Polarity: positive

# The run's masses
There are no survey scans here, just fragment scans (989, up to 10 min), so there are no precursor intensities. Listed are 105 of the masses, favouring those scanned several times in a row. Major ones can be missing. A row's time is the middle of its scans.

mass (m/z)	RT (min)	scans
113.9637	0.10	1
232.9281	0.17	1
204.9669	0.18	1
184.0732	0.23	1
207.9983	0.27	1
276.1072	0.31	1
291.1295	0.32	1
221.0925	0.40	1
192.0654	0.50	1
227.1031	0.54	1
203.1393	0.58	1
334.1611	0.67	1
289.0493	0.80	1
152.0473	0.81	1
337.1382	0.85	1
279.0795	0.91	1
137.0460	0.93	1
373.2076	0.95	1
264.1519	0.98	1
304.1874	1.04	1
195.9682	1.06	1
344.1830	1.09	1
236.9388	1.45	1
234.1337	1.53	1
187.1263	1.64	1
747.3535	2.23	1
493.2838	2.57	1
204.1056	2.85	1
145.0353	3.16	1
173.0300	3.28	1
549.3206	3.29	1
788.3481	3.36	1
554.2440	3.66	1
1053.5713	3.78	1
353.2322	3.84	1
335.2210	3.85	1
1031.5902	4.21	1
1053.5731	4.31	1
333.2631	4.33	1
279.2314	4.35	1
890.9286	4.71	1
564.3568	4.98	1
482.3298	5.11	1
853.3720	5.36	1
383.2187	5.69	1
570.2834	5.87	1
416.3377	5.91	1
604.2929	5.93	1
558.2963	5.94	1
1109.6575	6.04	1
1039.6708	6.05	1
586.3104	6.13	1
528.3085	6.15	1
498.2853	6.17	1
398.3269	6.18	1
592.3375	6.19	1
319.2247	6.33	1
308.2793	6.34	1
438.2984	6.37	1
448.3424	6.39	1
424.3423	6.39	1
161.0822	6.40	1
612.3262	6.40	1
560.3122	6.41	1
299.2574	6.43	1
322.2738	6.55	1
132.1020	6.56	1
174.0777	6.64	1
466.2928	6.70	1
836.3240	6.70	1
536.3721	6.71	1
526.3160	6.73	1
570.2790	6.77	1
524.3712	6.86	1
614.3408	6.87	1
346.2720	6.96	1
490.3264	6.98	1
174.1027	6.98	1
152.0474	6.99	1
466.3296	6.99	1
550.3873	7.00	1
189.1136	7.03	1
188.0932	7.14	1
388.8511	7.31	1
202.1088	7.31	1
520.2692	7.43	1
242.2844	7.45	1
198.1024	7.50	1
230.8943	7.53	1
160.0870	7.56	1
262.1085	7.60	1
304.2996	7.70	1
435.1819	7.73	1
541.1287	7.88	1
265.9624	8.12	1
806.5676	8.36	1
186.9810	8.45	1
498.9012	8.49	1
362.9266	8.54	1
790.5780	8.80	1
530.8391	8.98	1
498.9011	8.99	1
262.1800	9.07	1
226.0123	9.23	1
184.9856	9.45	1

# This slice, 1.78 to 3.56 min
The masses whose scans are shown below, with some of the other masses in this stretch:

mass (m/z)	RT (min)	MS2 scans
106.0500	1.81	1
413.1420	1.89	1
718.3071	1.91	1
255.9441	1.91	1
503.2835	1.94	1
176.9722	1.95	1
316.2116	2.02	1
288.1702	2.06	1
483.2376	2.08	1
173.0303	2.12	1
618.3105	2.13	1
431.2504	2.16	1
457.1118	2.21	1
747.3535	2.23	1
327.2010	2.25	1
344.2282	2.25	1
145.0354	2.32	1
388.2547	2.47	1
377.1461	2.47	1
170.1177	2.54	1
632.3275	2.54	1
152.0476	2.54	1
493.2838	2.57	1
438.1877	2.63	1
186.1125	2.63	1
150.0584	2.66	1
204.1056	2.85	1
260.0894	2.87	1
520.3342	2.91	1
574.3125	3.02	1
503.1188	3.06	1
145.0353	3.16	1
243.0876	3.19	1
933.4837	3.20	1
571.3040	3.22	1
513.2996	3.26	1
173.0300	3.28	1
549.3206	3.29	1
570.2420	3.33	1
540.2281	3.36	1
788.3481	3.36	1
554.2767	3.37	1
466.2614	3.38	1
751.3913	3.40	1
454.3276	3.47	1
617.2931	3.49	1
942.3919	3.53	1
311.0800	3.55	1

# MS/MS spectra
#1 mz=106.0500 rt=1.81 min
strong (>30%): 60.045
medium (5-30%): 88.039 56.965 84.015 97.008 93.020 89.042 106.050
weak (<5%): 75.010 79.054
[M+H]+ of C3H7NO3; best candidate, uncertain: SERINE, NC(CO)C(=O)O. Estimated probability 0.66.
Possible structures for C3H7NO3 [M+H]+ (probability): SERINE, NC(CO)C(=O)O: 0.66 | none of these: 0.34
Peaks: m/z 60.045 C2H6NO+ (loss of CH2O2) | m/z 88.039 C3H6NO2+ (loss of H2O) | m/z 106.050 precursor

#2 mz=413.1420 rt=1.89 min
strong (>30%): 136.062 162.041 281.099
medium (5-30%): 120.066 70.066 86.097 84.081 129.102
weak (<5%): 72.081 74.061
Level 3: C15H20N6O8 | [M+H]+ | N6-Threonylcarbamoyladenosine or isomer | CC(O)C(NC(=O)Nc1ncnc2c1ncn2C1OC(CO)C(O)C1O)C(=O)O.
Peaks: m/z 74.061 C3H8NO+ | m/z 120.066 C4H10NO3+ | m/z 136.062 C5H6N5+ | m/z 162.041 C6H4N5O+ | m/z 281.099 C10H13N6O4+ (loss of C5H8O4)

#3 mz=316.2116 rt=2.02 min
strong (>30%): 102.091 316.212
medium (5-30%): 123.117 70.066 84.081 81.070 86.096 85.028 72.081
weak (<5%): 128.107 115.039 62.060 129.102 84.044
Ion C16H30NO5+, likely [M+H]+ of C16H29NO5; structure open. Estimated probability 0.96.
Possible structures for C16H29NO5 [M+H]+ (probability): COC(=O)CCC(=O)OCCN1C(C)(C)CC(O)CC1(C)C: 0.10 | CC1(C)CC(OC(=O)CCCC(=O)O)CC(C)(C)N1CCO (in silico): 0.04 | COC(=O)CCC(=O)OC1CC(C)(C)N(CCO)C(C)(C)C1 (in silico): 0.04 | none of these: 0.82
Peaks: m/z 62.060 C2H8NO+ | m/z 70.066 C4H8N+ | m/z 72.081 C4H10N+ | m/z 81.070 C6H9+ | m/z 84.081 C5H10N+ | m/z 85.028 C4H5O2+ | m/z 86.096 C5H12N+ | m/z 102.091 C5H12NO+ | m/z 115.039 C5H7O3+ | m/z 123.117 C9H15+ (loss of C7H15NO5) | m/z 128.107 C7H14NO+ (loss of C9H16O4) | m/z 316.212 precursor

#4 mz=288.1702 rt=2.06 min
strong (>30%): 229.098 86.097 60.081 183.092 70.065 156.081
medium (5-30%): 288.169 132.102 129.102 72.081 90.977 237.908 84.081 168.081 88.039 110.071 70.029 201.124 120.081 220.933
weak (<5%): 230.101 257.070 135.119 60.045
Mass differences fit C3H9N to 229.098. Formula candidates: C16H22N3O2+ 0.55. If right, neutral C16H21N3O2, [M+H]+. Assuming C16H22N3O2+: peaks explained: 229.098 C13H13N2O2+, 183.092 C12H11N2+, 168.081 C12H10N+, 156.081 C11H10N+, 132.102 C6H14NO2+, 129.102 C6H13N2O+, 120.081 C8H10N+, 110.071 C5H8N3+, 88.039 C3H6NO2+, 86.097 C5H12N+, 84.081 C5H10N+, 72.081 C4H10N+, 70.065 C4H8N+, 70.029 C3H4NO+, 60.081 C3H10N+.

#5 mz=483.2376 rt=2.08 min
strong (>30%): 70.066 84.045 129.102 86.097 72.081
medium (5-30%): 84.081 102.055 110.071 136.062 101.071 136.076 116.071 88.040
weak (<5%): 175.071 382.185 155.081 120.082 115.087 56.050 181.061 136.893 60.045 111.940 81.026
Small ions: 129.102 C6H13N2O+, 116.071 C5H10NO2+, 110.071 C5H8N3+, 102.055 C4H8NO2+, 101.071 C4H9N2O+, 88.040 C3H6NO2+, 86.097 C5H12N+, 84.081 C5H10N+, 84.045 C4H6NO+, 72.081 C4H10N+, 70.066 C4H8N+. Commonly read as 110.071 (histidine immonium), 86.097 (leucine or isoleucine immonium), 84.081 (lysine or pipecolate immonium), though other structures fit.

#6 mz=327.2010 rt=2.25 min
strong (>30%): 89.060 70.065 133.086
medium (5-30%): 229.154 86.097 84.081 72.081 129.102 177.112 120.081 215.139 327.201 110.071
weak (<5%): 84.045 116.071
Small ions: 120.081 C8H10N+, 110.071 C5H8N3+, 89.060 C4H9O2+, 86.097 C5H12N+, 84.081 C5H10N+, 72.081 C4H10N+, 70.065 C4H8N+. Commonly read as 89.060 (polyethylene glycol unit), 86.097 (leucine or isoleucine immonium), 70.065 (proline immonium), though other structures fit.

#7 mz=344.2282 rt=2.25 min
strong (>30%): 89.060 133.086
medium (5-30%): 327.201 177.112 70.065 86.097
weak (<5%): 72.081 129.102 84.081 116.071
[M+NH4]+ of C14H30O8: heptaethylene glycol, OCCOCCOCCOCCOCCOCCOCCO. Estimated probability 0.95. Likely class: Organooxygen compounds.
Possible structures for C14H30O8 [M+NH4]+ (probability): heptaethylene glycol, OCCOCCOCCOCCOCCOCCOCCO: 0.95 | none of these: 0.05
Peaks: m/z 89.060 C4H9O2+ (*CCOCCO) | m/z 133.086 C6H13O3+ (*CCOCCOCCO) | m/z 177.112 C8H17O4+ (*CCOCCOCCOCCO) | m/z 327.201 C14H31O8+ (loss of NH3)

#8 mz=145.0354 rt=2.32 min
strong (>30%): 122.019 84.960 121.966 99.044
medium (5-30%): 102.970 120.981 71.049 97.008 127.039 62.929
Small ions: 99.044 C5H7O2+, 71.049 C4H7O+.

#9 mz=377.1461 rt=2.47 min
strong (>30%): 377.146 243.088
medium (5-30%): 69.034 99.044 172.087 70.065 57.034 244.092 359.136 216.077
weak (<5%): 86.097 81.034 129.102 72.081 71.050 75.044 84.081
[M+H]+ of Riboflavin (C17H20N4O6); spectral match. Cc1cc2nc3c(O)nc(=O)nc-3n(CC(O)C(O)C(O)CO)c2cc1C.
Peaks: m/z 57.034 C3H5O+ | m/z 69.034 C4H5O+ | m/z 71.050 C4H7O+ | m/z 75.044 C3H7O2+ | m/z 81.034 C5H5O+ | m/z 99.044 C5H7O2+ | m/z 172.087 C10H10N3+ | m/z 216.077 C11H10N3O2+ (loss of C6H11NO4) | m/z 359.136 C17H19N4O5+ (loss of H2O) | m/z 377.146 precursor

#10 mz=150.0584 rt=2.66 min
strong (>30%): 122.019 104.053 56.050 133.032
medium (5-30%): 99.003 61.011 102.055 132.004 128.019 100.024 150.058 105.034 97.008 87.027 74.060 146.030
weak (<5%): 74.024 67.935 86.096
Composition C5H12NO2S+; not identified further. Estimated probability 1.00.
Peaks: m/z 56.050 C3H6N+ (loss of C2H6O2S) | m/z 61.011 C2H5S+ (loss of C3H7NO2) | m/z 74.060 C3H8NO+ (loss of C2H4OS) | m/z 87.027 C4H7S+ (loss of CH5NO2) | m/z 102.055 C4H8NO2+ (loss of CH4S) | m/z 104.053 C4H10NS+ (loss of CH2O2) | m/z 133.032 C5H9O2S+ (loss of NH3) | m/z 150.058 precursor

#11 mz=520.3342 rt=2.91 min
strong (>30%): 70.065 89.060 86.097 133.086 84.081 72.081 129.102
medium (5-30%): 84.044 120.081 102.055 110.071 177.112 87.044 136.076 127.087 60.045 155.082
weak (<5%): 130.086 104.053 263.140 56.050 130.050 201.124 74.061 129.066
Tentative composition C22H50NO12+. Estimated probability 0.81.
Peaks: m/z 87.044 C4H7O2+ | m/z 89.060 C4H9O2+ | m/z 133.086 C6H13O3+ | m/z 177.112 C8H17O4+

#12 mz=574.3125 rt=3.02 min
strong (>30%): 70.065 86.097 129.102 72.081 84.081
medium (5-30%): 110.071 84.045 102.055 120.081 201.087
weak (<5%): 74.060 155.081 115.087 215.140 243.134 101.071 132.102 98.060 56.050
Small ions: 129.102 C6H13N2O+, 120.081 C8H10N+, 102.055 C4H8NO2+, 86.097 C5H12N+, 84.081 C5H10N+, 84.045 C4H6NO+, 72.081 C4H10N+, 70.065 C4H8N+. Commonly read as 86.097 (leucine or isoleucine immonium), 84.081 (lysine or pipecolate immonium), 84.045 (glutamate or glutamine fragment), though other structures fit. Formula candidates: C30H44N3O8+ 0.14.

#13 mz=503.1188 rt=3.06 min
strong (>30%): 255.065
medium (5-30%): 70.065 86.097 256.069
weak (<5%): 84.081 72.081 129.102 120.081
Small ions: 86.097 C5H12N+, 70.065 C4H8N+. Commonly read as 70.065 (proline immonium), though other structures fit.

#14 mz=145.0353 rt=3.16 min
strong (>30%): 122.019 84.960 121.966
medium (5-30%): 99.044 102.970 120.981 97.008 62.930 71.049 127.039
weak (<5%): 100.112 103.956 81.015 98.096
Small ions: 99.044 C5H7O2+, 71.049 C4H7O+.

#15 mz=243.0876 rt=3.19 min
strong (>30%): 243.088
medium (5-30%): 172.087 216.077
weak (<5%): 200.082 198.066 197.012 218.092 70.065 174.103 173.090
[M+H]+ of C12H10N4O2: lumichrome, Cc1cc2nc3[nH]c(=O)[nH]c(=O)c3nc2cc1C. Estimated probability 0.95.
Possible structures for C12H10N4O2 [M+H]+ (probability): lumichrome, Cc1cc2nc3[nH]c(=O)[nH]c(=O)c3nc2cc1C: 0.95 | none of these: 0.05
Peaks: m/z 172.087 C10H10N3+ (loss of C2HNO2) | m/z 198.066 C11H8N3O+ (loss of CH3NO) | m/z 200.082 C11H10N3O+ (loss of HNCO) | m/z 216.077 C11H10N3O2+ (loss of HCN) | m/z 243.088 precursor

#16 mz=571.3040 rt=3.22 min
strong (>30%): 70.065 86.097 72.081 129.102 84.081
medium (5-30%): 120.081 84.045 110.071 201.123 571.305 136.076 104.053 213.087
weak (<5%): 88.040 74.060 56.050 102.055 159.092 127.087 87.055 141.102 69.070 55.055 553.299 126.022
Small ions: 136.076 C8H10NO+, 129.102 C6H13N2O+, 120.081 C8H10N+, 110.071 C5H8N3+, 86.097 C5H12N+, 84.081 C5H10N+, 84.045 C4H6NO+, 72.081 C4H10N+, 70.065 C4H8N+. Commonly read as 86.097 (leucine or isoleucine immonium), 84.081 (lysine or pipecolate immonium), 70.065 (proline immonium), though other structures fit. Formula candidates: C28H47N2O8S+ 0.09.

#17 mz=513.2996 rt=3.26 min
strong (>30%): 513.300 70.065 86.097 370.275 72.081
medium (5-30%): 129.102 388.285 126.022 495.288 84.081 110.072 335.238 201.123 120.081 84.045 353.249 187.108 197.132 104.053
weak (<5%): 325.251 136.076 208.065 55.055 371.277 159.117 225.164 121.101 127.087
Tentative composition C26H45N2O6S+. Estimated probability 0.56.
Peaks: m/z 55.055 C4H7+ | m/z 70.065 C4H8N+ | m/z 72.081 C4H10N+ | m/z 84.045 C4H6NO+ | m/z 84.081 C5H10N+ | m/z 86.097 C5H12N+ | m/z 104.053 C4H10NS+ | m/z 120.081 C8H10N+ | m/z 121.101 C9H13+ | m/z 126.022 C2H8NO3S+ | m/z 127.087 C6H11N2O+ | m/z 129.102 C6H13N2O+ | m/z 136.076 C8H10NO+ | m/z 159.117 C12H15+ | m/z 187.108 C8H15N2O3+ | m/z 197.132 C15H17+ | m/z 201.123 C9H17N2O3+ | m/z 208.065 C7H14NO4S+ | m/z 225.164 C17H21+ | m/z 370.275 C24H36NO2+ | m/z 388.285 C24H38NO3+ (loss of C2H7NO3S) | m/z 495.288 C26H43N2O5S+ (loss of H2O) | m/z 513.300 precursor

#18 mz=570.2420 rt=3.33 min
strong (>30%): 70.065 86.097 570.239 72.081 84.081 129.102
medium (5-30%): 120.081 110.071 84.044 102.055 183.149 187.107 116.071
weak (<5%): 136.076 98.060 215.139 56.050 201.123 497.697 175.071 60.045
Small ions: 129.102 C6H13N2O+, 120.081 C8H10N+, 116.071 C5H10NO2+, 110.071 C5H8N3+, 102.055 C4H8NO2+, 86.097 C5H12N+, 84.081 C5H10N+, 84.044 C4H6NO+, 72.081 C4H10N+, 70.065 C4H8N+. Commonly read as 120.081 (phenylalanine immonium), 86.097 (leucine or isoleucine immonium), 84.081 (lysine or pipecolate immonium), though other structures fit.

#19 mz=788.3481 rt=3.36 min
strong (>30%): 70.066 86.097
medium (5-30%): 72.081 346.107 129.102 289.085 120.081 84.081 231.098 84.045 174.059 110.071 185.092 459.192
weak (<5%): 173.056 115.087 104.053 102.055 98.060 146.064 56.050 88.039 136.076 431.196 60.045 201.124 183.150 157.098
Small ions: 120.081 C8H10N+, 110.071 C5H8N3+, 86.097 C5H12N+, 84.081 C5H10N+, 84.045 C4H6NO+, 72.081 C4H10N+, 70.066 C4H8N+. Commonly read as 120.081 (phenylalanine immonium), 86.097 (leucine or isoleucine immonium), 84.081 (lysine or pipecolate immonium), though other structures fit.

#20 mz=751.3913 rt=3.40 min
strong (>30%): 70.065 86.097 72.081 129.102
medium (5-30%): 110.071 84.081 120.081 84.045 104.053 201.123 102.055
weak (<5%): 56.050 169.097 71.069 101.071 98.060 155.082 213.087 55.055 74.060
Small ions: 129.102 C6H13N2O+, 120.081 C8H10N+, 110.071 C5H8N3+, 102.055 C4H8NO2+, 86.097 C5H12N+, 84.081 C5H10N+, 84.045 C4H6NO+, 72.081 C4H10N+, 70.065 C4H8N+. Commonly read as 120.081 (phenylalanine immonium), 110.071 (histidine immonium), 86.097 (leucine or isoleucine immonium), though other structures fit.

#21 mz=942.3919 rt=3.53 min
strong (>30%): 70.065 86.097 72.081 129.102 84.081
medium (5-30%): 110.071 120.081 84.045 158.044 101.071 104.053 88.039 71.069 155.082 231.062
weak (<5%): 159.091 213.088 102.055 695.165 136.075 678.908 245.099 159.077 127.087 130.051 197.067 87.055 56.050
Small ions: 129.102 C6H13N2O+, 120.081 C8H10N+, 101.071 C4H9N2O+, 88.039 C3H6NO2+, 86.097 C5H12N+, 84.081 C5H10N+, 84.045 C4H6NO+, 72.081 C4H10N+, 70.065 C4H8N+. Commonly read as 120.081 (phenylalanine immonium), 86.097 (leucine or isoleucine immonium), 84.081 (lysine or pipecolate immonium), though other structures fit.

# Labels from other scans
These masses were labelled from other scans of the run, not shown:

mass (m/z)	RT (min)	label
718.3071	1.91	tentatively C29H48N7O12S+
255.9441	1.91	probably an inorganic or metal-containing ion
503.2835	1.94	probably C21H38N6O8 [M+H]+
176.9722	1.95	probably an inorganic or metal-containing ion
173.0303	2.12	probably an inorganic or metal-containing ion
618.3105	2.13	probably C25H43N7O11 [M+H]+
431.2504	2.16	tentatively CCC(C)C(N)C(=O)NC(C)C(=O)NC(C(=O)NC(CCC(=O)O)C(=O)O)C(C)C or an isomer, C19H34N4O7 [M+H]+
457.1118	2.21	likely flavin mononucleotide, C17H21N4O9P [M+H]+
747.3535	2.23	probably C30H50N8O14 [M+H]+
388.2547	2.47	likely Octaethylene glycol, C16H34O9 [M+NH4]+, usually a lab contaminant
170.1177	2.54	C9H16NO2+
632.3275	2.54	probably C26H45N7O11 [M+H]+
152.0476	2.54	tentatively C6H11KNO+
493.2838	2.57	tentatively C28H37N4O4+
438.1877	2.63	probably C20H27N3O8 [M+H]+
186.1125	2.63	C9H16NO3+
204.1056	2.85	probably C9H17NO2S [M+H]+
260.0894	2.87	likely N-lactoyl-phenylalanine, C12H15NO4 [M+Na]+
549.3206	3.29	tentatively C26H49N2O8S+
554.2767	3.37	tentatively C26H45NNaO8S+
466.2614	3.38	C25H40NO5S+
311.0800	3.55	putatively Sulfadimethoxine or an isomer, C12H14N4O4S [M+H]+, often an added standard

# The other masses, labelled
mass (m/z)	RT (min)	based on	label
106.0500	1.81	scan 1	tentatively SERINE, C3H7NO3 [M+H]+
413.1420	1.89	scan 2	tentatively N6-Threonylcarbamoyladenosine or an isomer, C15H20N6O8 [M+H]+
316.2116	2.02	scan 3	probably C16H29NO5 [M+H]+
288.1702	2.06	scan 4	unassigned
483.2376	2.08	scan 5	unassigned
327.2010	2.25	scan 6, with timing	probably [M+H]+ of the molecule that gives 344.2282 (heptaethylene glycol), usually a lab contaminant
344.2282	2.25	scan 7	heptaethylene glycol, C14H30O8 [M+NH4]+, usually a lab contaminant
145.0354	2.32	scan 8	unassigned
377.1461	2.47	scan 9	putatively Riboflavin, C17H20N4O6 [M+H]+
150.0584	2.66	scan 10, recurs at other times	C5H12NO2S+ (perhaps background, or a peak's tail)
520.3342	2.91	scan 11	tentatively C22H50NO12+
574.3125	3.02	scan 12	unassigned
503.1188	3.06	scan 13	unassigned
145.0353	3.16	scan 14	unassigned
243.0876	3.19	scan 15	lumichrome, C12H10N4O2 [M+H]+
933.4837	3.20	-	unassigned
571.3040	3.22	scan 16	unassigned
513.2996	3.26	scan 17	tentatively C26H45N2O6S+
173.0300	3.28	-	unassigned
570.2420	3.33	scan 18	unassigned
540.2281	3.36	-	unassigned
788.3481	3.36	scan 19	unassigned
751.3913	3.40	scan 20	unassigned
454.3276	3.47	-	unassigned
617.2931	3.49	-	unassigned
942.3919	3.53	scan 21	unassigned

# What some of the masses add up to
- At 2.25 min, 2 masses probably come from one molecule, heptaethylene glycol (C14H30O8), usually a lab contaminant: 344.2282 [M+NH4]+ and 327.2010 [M+H]+.